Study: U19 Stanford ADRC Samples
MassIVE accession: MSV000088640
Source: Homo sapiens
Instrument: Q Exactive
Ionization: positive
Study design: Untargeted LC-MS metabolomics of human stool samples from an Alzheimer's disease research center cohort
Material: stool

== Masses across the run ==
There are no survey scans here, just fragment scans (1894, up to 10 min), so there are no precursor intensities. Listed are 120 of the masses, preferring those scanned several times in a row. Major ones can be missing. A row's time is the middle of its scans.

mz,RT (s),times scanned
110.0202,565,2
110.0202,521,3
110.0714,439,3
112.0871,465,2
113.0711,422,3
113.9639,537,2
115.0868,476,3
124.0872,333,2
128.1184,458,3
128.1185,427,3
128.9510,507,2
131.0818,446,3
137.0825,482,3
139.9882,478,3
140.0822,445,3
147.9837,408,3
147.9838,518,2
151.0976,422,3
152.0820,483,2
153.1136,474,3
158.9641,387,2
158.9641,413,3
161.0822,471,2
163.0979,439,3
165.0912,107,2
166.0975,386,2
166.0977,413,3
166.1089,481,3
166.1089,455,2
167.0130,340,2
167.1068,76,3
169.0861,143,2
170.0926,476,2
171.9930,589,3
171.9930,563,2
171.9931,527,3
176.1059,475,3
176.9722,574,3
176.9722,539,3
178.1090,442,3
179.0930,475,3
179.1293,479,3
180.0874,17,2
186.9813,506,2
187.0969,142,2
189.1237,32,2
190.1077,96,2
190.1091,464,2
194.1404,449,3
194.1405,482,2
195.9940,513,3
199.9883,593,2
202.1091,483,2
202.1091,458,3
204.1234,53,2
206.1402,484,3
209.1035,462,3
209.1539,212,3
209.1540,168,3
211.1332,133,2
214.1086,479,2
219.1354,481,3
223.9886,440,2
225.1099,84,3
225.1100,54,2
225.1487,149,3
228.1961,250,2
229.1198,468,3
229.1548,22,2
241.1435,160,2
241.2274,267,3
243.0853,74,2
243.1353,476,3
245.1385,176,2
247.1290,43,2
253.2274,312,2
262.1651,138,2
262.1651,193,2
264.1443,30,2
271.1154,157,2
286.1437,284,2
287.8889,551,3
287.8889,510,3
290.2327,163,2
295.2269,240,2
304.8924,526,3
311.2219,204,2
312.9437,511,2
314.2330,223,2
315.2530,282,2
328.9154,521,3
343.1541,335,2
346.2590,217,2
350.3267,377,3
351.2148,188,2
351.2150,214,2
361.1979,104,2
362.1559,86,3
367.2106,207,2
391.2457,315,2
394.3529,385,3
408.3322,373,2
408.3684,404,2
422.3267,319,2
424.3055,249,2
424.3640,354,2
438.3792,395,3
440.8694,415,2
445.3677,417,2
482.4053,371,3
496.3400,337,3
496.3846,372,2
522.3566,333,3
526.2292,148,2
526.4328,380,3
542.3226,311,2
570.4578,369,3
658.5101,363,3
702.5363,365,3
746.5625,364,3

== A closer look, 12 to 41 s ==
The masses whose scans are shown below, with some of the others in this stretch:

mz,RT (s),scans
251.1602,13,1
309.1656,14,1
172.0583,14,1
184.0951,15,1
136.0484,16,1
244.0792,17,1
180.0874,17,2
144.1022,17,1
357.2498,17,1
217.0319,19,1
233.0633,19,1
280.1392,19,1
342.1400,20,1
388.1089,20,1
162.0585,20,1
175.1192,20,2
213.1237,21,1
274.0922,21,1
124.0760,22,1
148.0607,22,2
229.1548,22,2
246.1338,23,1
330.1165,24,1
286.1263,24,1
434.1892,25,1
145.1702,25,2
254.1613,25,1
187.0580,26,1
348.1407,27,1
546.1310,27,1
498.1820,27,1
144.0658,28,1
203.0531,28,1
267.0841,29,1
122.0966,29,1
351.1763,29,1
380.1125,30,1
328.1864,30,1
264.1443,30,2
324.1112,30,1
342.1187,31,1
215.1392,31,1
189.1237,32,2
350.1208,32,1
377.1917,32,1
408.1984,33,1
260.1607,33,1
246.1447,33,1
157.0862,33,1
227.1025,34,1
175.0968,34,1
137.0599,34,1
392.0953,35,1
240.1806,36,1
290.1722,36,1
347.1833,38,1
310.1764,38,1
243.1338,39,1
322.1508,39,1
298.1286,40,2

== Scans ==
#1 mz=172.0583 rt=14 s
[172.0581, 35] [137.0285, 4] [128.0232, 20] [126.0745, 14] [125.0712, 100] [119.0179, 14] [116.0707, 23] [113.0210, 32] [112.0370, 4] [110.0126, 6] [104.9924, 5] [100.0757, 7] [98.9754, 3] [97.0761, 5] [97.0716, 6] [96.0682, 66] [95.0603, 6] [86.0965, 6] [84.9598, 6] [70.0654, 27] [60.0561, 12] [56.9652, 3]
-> Best ion formula, uncertain: C5H11NNaO4+. The call may need more than this one scan.

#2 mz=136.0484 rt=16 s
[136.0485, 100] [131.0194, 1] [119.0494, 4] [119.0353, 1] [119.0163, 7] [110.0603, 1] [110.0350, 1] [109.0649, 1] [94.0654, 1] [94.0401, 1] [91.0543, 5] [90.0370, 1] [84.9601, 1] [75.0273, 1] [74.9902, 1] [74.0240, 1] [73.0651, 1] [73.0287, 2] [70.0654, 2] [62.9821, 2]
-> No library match. No confident formula. Small ions: 94.0401 C4H4N3+, 74.0240 C2H4NO2+, 73.0651 C4H9O+, 73.0287 C3H5O2+.

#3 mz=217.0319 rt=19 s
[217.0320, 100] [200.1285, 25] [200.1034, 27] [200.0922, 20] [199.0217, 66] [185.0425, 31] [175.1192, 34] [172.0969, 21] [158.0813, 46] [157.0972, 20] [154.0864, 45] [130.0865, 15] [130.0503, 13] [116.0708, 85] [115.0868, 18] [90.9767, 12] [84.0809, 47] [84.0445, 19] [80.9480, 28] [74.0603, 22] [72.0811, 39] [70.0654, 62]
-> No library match. No confident formula. Losses from the precursor: H2O to 199.0217.

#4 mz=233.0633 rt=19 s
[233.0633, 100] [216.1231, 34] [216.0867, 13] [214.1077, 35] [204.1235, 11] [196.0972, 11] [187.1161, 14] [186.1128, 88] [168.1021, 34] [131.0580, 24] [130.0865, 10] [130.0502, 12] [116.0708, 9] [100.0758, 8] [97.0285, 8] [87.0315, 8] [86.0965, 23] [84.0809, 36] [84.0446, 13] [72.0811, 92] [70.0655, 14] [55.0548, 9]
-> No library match. No confident formula. Small ions: 130.0502 C5H8NO3+, 97.0285 C5H5O2+, 84.0446 C4H6NO+, 70.0655 C4H8N+, 55.0548 C4H7+.

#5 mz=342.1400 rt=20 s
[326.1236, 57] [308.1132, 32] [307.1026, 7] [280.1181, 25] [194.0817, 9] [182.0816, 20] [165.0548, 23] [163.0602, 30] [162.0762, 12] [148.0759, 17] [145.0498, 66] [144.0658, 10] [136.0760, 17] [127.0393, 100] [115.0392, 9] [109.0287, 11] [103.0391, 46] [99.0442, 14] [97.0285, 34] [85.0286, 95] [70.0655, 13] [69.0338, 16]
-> C12H24NO10+; most likely C12H20O10 as [M+NH4]+. No structure assigned.
Peak formulas, by exact mass: 69.0338: C4H5O+; 85.0286: C4H5O2+; 97.0285: C5H5O2+; 99.0442: C5H7O2+; 103.0391: C4H7O3+; 109.0287: C6H5O2+; 115.0392: C5H7O3+; 127.0393: C6H7O3+; 145.0498: C6H9O4+; 162.0762: C6H12NO4+; 163.0602: C6H11O5+; 165.0548: C9H9O3+; 182.0816: C9H12NO3+; 194.0817: C10H12NO3+; 307.1026: C12H19O9+

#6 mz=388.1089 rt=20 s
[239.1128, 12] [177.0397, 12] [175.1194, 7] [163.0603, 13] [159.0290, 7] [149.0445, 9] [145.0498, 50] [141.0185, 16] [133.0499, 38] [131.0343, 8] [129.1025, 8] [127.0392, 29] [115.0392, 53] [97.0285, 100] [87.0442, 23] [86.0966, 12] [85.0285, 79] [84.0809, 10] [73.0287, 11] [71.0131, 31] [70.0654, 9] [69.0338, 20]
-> Best ion formula, uncertain: C12H22NO13+.
Peak formulas, by exact mass: 69.0338: C4H5O+; 70.0654: C4H8N+; 71.0131: C3H3O2+; 73.0287: C3H5O2+; 84.0809: C5H10N+; 85.0285: C4H5O2+; 86.0966: C5H12N+; 87.0442: C4H7O2+; 97.0285: C5H5O2+; 115.0392: C5H7O3+; 127.0392: C6H7O3+; 131.0343: C5H7O4+; 133.0499: C5H9O4+; 141.0185: C6H5O4+; 145.0498: C6H9O4+; 149.0445: C5H9O5+; 159.0290: C6H7O5+; 163.0603: C6H11O5+; 177.0397: C6H9O6+; 239.1128: C9H19O7+

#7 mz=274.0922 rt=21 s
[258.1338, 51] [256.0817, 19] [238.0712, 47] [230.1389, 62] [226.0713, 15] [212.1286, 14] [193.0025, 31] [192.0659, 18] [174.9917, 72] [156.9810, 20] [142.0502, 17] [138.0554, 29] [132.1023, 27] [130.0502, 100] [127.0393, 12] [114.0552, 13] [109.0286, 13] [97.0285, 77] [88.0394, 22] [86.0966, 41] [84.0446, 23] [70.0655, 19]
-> Best ion formula, uncertain: C11H16NO7+.
Peak formulas, by exact mass: 70.0655: C4H8N+; 84.0446: C4H6NO+; 86.0966: C5H12N+; 88.0394: C3H6NO2+; 97.0285: C5H5O2+; 109.0286: C6H5O2+; 114.0552: C5H8NO2+; 127.0393: C6H7O3+; 130.0502: C5H8NO3+; 138.0554: C7H8NO2+; 142.0502: C6H8NO3+; 192.0659: C10H10NO3+; 226.0713: C10H12NO5+; 238.0712: C11H12NO5+; 256.0817: C11H14NO6+

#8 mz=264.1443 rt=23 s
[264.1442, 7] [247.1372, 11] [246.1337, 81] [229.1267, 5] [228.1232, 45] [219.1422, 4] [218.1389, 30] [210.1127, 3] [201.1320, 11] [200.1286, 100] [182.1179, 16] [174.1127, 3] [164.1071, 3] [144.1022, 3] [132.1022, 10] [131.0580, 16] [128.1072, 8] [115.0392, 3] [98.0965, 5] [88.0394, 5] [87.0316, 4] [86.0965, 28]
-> Level 3: related to the [M+H]+ ion of a known compound, CC(C)(C)C(N)C(=O)OCC(=O)C(O)C(O)C(O)CO, with -CH2O (-30.0106 Da). That gives C11H21NO6 ([M+H]+). The scaffold is a hypothesis.
Peak formulas, by exact mass: 86.0965: C5H12N+; 98.0965: C6H12N+; 128.1072: C7H14NO+; 132.1022: C6H14NO2+; 144.1022: C7H14NO2+; 164.1071: C10H14NO+; 182.1179: C10H16NO2+; 200.1286: C10H18NO3+; 210.1127: C11H16NO3+; 218.1389: C10H20NO4+; 228.1232: C11H18NO4+; 246.1337: C11H20NO5+; 264.1442: C11H22NO6+ precursor

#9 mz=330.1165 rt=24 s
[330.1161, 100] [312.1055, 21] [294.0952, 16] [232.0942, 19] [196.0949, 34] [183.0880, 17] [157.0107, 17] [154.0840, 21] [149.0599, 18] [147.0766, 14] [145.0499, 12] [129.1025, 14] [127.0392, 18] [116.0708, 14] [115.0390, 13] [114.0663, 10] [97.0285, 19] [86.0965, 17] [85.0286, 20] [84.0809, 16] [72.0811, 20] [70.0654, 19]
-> Best ion formula, uncertain: C12H21NNaO8+. Another ion of the same compound would help confirm this.
Peak formulas, by exact mass: 70.0654: C4H8N+; 72.0811: C4H10N+; 84.0809: C5H10N+; 85.0286: C4H5O2+; 86.0965: C5H12N+; 97.0285: C5H5O2+; 115.0390: C5H7O3+; 116.0708: C5H10NO2+; 127.0392: C6H7O3+; 145.0499: C6H9O4+; 149.0599: C9H9O2+; 154.0840: C6H13NNaO2+; 157.0107: C4H6NaO5+; 196.0949: C8H15NNaO3+; 312.1055: C12H19NNaO7+; 330.1161: C12H21NNaO8+ precursor

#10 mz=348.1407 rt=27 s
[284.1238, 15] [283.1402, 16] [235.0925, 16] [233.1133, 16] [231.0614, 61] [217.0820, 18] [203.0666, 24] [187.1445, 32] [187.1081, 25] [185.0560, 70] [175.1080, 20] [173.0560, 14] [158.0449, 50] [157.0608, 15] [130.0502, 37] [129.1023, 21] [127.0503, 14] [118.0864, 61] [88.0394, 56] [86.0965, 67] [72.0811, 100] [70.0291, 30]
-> C13H22N3O8+; most likely C13H21N3O8 as [M+H]+. No structure assigned.
Peak formulas, by exact mass: 70.0291: C3H4NO+; 72.0811: C4H10N+; 86.0965: C5H12N+; 88.0394: C3H6NO2+; 118.0864: C5H12NO2+; 127.0503: C5H7N2O2+; 129.1023: C6H13N2O+; 130.0502: C5H8NO3+; 157.0608: C6H9N2O3+; 158.0449: C6H8NO4+; 173.0560: C6H9N2O4+; 175.1080: C7H15N2O3+; 185.0560: C7H9N2O4+; 187.1081: C8H15N2O3+; 187.1445: C9H19N2O2+; 203.0666: C7H11N2O5+; 217.0820: C8H13N2O5+; 231.0614: C8H11N2O6+; 233.1133: C9H17N2O5+; 235.0925: C8H15N2O6+; 284.1238: C12H18N3O5+
Structure candidates for C13H21N3O8 [M+H]+, most likely first: Asp-Asp-Val, CC(C)C(NC(=O)C(CC(=O)O)NC(=O)C(N)CC(=O)O)C(=O)O, p=0.47; none of these, p=0.53

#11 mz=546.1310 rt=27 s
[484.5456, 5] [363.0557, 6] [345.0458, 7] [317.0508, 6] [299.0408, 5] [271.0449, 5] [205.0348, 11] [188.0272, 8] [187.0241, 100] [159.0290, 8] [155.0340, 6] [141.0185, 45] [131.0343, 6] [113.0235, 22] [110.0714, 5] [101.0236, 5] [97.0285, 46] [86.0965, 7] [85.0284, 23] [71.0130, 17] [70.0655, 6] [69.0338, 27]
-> C18H28NO18+; most likely C18H24O18 as [M+NH4]+. No structure assigned. Likely class: Organooxygen compounds.
Peak formulas, by exact mass: 69.0338: C4H5O+; 71.0130: C3H3O2+; 85.0284: C4H5O2+; 97.0285: C5H5O2+; 101.0236: C4H5O3+; 113.0235: C5H5O3+; 131.0343: C5H7O4+; 141.0185: C6H5O4+; 155.0340: C7H7O4+; 159.0290: C6H7O5+; 187.0241: C7H7O6+; 205.0348: C7H9O7+; 271.0449: C11H11O8+; 299.0408: C12H11O9+; 317.0508: C12H13O10+; 363.0557: C13H15O12+

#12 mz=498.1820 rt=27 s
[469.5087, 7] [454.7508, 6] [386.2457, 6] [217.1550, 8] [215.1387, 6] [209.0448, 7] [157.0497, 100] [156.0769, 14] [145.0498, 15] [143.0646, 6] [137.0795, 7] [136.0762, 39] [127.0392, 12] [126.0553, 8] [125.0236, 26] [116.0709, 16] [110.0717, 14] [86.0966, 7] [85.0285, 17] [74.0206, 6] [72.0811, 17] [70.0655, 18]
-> Ion formula C19H32NO14+; adduct and structure open.
Peak formulas, by exact mass: 85.0285: C4H5O2+; 125.0236: C6H5O3+; 127.0392: C6H7O3+; 145.0498: C6H9O4+; 157.0497: C7H9O4+; 209.0448: C10H9O5+

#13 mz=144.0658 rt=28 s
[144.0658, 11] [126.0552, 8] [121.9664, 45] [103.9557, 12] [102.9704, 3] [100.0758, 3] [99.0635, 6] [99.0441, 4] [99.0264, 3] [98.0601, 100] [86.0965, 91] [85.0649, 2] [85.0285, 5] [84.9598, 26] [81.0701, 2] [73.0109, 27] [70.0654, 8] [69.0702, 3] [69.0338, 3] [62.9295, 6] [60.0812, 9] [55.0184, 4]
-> C6H10NO3+; most likely C6H9NO3 as [M+H]+. No structure assigned. Much of the strong signal is not assigned to this ion.

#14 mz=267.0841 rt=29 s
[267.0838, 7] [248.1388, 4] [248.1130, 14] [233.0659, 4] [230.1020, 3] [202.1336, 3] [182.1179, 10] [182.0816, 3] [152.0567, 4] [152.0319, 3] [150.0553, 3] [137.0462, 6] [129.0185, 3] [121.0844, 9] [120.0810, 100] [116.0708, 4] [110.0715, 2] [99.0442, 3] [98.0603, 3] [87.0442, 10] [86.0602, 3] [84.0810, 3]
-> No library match. Ranked ion formulas (unconfirmed): C9H11N6O4+ 0.44. Small ions: 137.0462 C5H5N4O+, 120.0810 C8H10N+, 87.0442 C4H7O2+.

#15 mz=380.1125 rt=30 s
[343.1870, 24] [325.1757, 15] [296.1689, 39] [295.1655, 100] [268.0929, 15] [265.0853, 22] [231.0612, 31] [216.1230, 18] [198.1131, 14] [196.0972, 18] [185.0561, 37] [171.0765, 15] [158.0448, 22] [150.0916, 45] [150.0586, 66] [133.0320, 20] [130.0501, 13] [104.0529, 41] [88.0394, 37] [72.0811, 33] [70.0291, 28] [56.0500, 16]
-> Best ion formula, uncertain: C13H22N3O8S+.
Peak formulas, by exact mass: 56.0500: C3H6N+; 70.0291: C3H4NO+; 72.0811: C4H10N+; 88.0394: C3H6NO2+; 104.0529: C4H10NS+; 130.0501: C5H8NO3+; 133.0320: C5H9O2S+; 150.0586: C5H12NO2S+; 150.0916: C9H12NO+; 158.0448: C6H8NO4+; 171.0765: C7H11N2O3+; 185.0561: C7H9N2O4+; 196.0972: C10H14NO3+; 198.1131: C10H16NO3+; 216.1230: C10H18NO4+; 231.0612: C8H11N2O6+; 265.0853: C9H17N2O5S+; 268.0929: C11H14N3O5+
Structure candidates for C13H21N3O8S [M+H]+, most likely first: Asp-Asp-Met, CSCCC(NC(=O)C(CC(=O)O)NC(=O)C(N)CC(=O)O)C(=O)O, p=0.21; CSCCC(NC(=O)C(CCC(=O)O)NC(=O)C(N)C(=O)O)C(=O)O (in silico), p=0.03; none of these, p=0.76

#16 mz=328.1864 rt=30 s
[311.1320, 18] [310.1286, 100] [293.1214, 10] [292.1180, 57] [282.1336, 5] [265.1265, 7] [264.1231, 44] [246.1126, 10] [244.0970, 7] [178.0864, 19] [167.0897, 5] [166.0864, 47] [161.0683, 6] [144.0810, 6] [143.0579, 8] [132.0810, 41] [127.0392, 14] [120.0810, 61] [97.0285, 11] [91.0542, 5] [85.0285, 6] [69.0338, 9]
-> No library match. No confident formula. Small ions: 144.0810 C10H10N+, 132.0810 C9H10N+, 127.0392 C6H7O3+, 120.0810 C8H10N+, 97.0285 C5H5O2+, 85.0285 C4H5O2+, 69.0338 C4H5O+.

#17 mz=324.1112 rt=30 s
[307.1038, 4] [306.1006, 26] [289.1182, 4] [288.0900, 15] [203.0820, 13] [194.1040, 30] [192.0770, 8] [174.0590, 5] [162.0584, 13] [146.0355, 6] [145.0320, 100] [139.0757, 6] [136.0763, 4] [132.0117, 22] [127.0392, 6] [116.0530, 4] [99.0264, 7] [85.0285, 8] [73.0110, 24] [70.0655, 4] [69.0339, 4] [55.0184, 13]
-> C12H22NO7S+; most likely C12H21NO7S as [M+H]+. No structure assigned. Likely class: Carboxylic acids and derivatives.
Peak formulas, by exact mass: 55.0184: C3H3O+; 70.0655: C4H8N+; 73.0110: C3H5S+; 85.0285: C4H5O2+; 99.0264: C5H7S+; 127.0392: C6H7O3+; 132.0117: C4H6NO2S+; 136.0763: C8H10NO+; 139.0757: C8H11O2+; 145.0320: C6H9O2S+; 162.0584: C6H12NO2S+; 174.0590: C7H12NO2S+; 288.0900: C12H18NO5S+; 306.1006: C12H20NO6S+
Structure candidates for C12H21NO7S [M+H]+, most likely first: C=CCSCC(NCC(=O)C(O)C(O)C(O)CO)C(=O)O, p=0.26; C=CCSCC(NCC1(O)OCC(O)C(O)C1O)C(=O)O, p=0.08; C=CCSCC(NCC1(O)OC(CO)C(O)C1O)C(=O)O (in silico), p=0.03; none of these, p=0.63

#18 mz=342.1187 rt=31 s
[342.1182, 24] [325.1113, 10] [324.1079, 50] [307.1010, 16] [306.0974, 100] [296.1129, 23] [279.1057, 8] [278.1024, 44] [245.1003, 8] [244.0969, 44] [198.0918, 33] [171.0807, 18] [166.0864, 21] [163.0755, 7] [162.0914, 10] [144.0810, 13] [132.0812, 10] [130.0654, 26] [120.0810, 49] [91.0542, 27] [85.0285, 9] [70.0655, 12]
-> C15H20NO8+; most likely C15H19NO8 as [M+H]+. No structure assigned. Likely class: Carboxylic acids and derivatives.
Peak formulas, by exact mass: 70.0655: C4H8N+; 85.0285: C4H5O2+; 91.0542: C7H7+; 120.0810: C8H10N+; 130.0654: C9H8N+; 132.0812: C9H10N+; 144.0810: C10H10N+; 162.0914: C10H12NO+; 163.0755: C10H11O2+; 166.0864: C9H12NO2+; 171.0807: C12H11O+; 198.0918: C13H12NO+; 244.0969: C14H14NO3+; 278.1024: C14H16NO5+; 296.1129: C14H18NO6+; 306.0974: C15H16NO6+; 324.1079: C15H18NO7+; 342.1182: C15H20NO8+ precursor
Structure candidates for C15H19NO8 [M+H]+, most likely first: O=C(O)C(Cc1ccccc1)NCC(=O)C(O)C(O)C(O)C(=O)O, p=0.13; O=C(O)C(Cc1ccccc1)NC(=O)C1OC(O)C(O)C(O)C1O (in silico), p=0.11; none of these, p=0.76

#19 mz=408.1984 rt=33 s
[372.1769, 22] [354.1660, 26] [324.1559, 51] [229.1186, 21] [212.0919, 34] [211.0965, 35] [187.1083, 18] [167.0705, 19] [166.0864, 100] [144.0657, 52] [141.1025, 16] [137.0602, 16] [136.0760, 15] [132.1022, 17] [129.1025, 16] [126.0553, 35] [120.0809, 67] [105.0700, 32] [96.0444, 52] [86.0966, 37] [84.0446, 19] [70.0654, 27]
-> C16H30N3O9+; most likely C16H29N3O9 as [M+H]+. No structure assigned.
Peak formulas, by exact mass: 70.0654: C4H8N+; 84.0446: C4H6NO+; 86.0966: C5H12N+; 96.0444: C5H6NO+; 105.0700: C8H9+; 120.0809: C8H10N+; 126.0553: C6H8NO2+; 129.1025: C6H13N2O+; 132.1022: C6H14NO2+; 136.0760: C8H10NO+; 137.0602: C8H9O2+; 141.1025: C7H13N2O+; 144.0657: C6H10NO3+; 166.0864: C9H12NO2+; 167.0705: C9H11O3+; 187.1083: C8H15N2O3+; 211.0965: C11H15O4+; 212.0919: C10H14NO4+; 229.1186: C10H17N2O4+; 324.1559: C15H22N3O5+; 354.1660: C16H24N3O6+; 372.1769: C16H26N3O7+

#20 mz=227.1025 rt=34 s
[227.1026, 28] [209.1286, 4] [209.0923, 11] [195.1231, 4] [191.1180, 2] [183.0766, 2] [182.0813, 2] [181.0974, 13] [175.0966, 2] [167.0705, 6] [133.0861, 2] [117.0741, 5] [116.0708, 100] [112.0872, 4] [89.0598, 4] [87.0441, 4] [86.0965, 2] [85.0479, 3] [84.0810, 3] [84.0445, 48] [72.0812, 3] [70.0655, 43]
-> Putatively PyroGlu-Pro (C10H14N2O4, [M+H]+): O=C1CCC(C(=O)N2CCCC2C(=O)O)N1.
Peak formulas, by exact mass: 70.0655: C4H8N+ pyrrolinium (proline/pyrrolidine immonium); 72.0812: C4H10N+; 84.0445: C4H6NO+ (piece *C1CCC(=O)N1); 84.0810: C5H10N+; 86.0965: C5H12N+; 116.0708: C5H10NO2+; 167.0705: C9H11O3+; 181.0974: C9H13N2O2+; 182.0813: C9H12NO3+; 209.0923: C10H13N2O3+; 227.1026: C10H15N2O4+ precursor

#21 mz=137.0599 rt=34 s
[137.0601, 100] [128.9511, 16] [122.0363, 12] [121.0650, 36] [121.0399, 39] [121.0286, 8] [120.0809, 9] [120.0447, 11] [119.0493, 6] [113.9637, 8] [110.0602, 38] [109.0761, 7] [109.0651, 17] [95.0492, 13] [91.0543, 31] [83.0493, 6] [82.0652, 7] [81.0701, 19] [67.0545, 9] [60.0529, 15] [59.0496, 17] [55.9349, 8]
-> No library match. No confident formula. Losses from the precursor: H2O to 119.0493, CO to 109.0651, C2H2O to 95.0492, CH2O2 to 91.0543. Small ions: 121.0650 C8H9O+, 109.0651 C7H9O+, 95.0492 C6H7O+, 91.0543 C7H7+, 83.0493 C5H7O+, 81.0701 C6H9+, 67.0545 C5H7+, 59.0496 C3H7O+.

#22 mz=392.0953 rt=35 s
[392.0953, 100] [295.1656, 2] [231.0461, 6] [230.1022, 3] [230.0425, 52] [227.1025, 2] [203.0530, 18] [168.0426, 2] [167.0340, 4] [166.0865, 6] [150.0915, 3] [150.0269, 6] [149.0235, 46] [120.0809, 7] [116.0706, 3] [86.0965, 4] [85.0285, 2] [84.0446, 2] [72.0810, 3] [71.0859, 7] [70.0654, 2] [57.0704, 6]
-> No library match. Ranked ion formulas (unconfirmed): C16H19NNaO9+ 0.38. Losses from the precursor: C6H10O5 to 230.0425. Small ions: 166.0865 C9H12NO2+, 120.0809 C8H10N+, 116.0706 C5H10NO2+, 86.0965 C5H12N+, 72.0810 C4H10N+, 71.0859 C5H11+, 57.0704 C4H9+.

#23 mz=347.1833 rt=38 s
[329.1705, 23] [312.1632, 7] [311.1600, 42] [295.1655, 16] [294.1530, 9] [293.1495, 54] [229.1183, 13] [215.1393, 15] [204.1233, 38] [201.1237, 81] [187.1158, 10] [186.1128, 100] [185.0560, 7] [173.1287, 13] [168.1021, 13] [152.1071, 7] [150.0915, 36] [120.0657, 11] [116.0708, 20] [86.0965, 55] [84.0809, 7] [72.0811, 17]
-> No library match. No confident formula. Small ions: 173.1287 C8H17N2O2+, 152.1071 C9H14NO+, 150.0915 C9H12NO+, 120.0657 C4H10NO3+, 116.0708 C5H10NO2+, 86.0965 C5H12N+, 84.0809 C5H10N+, 72.0811 C4H10N+.

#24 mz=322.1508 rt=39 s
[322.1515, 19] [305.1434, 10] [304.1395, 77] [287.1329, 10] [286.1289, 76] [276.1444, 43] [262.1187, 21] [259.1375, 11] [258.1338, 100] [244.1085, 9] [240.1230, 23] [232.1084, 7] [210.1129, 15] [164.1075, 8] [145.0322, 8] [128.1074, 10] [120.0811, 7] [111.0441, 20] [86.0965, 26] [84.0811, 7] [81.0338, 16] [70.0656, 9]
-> C13H24NO8+; most likely C13H23NO8 as [M+H]+. No structure assigned. Likely class: Carboxylic acids and derivatives.
Peak formulas, by exact mass: 70.0656: C4H8N+; 81.0338: C5H5O+; 84.0811: C5H10N+; 86.0965: C5H12N+; 111.0441: C6H7O2+; 120.0811: C8H10N+; 128.1074: C7H14NO+; 164.1075: C10H14NO+; 210.1129: C11H16NO3+; 240.1230: C12H18NO4+; 258.1338: C12H20NO5+; 276.1444: C12H22NO6+; 286.1289: C13H20NO6+; 304.1395: C13H22NO7+; 322.1515: C13H24NO8+ precursor

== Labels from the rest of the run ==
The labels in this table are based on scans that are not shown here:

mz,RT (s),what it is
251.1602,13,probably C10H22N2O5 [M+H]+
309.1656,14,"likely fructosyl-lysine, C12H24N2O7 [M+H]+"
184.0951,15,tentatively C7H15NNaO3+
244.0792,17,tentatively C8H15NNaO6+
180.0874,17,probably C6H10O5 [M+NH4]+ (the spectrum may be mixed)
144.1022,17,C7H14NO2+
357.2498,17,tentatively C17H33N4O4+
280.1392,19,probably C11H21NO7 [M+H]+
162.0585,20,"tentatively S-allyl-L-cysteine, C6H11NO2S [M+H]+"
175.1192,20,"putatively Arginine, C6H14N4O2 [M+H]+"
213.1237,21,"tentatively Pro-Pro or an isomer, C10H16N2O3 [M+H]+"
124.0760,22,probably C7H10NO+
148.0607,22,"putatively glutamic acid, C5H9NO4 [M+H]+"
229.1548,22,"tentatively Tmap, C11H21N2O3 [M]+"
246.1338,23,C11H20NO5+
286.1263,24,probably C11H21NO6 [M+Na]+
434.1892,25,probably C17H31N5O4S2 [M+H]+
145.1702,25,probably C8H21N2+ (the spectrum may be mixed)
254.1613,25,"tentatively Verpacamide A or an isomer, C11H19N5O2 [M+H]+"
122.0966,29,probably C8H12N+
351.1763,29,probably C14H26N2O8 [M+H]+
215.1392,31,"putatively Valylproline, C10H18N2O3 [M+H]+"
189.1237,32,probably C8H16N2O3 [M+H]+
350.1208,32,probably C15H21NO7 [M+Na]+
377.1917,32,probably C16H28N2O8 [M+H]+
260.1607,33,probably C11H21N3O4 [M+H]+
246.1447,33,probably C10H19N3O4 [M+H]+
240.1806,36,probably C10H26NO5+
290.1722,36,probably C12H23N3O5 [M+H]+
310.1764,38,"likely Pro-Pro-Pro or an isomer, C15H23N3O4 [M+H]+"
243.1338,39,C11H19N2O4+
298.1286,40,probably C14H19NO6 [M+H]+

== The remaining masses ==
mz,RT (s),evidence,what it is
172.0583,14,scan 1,tentatively C5H11NNaO4+
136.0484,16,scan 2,unlabelled
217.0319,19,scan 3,unlabelled
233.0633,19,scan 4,unlabelled
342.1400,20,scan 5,probably C12H20O10 [M+NH4]+
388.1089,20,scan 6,tentatively C12H22NO13+
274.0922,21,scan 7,tentatively C11H16NO7+
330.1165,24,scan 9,tentatively C12H21NNaO8+
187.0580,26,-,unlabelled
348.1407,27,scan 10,probably C13H21N3O8 [M+H]+
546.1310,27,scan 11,probably C18H24O18 [M+NH4]+
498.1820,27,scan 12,C19H32NO14+
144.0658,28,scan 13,probably C6H9NO3 [M+H]+ (the spectrum may be mixed)
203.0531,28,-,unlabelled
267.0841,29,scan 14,unlabelled
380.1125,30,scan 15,tentatively C13H22N3O8S+
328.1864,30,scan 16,unlabelled
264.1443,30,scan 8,probably C11H21NO6 [M+H]+
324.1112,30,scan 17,probably C12H21NO7S [M+H]+
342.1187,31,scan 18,probably C15H19NO8 [M+H]+
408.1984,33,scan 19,probably C16H29N3O9 [M+H]+
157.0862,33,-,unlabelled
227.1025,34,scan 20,"putatively PyroGlu-Pro, C10H14N2O4 [M+H]+"
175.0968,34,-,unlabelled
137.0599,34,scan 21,unlabelled
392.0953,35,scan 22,unlabelled
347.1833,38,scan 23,unlabelled
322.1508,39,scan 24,probably C13H23NO8 [M+H]+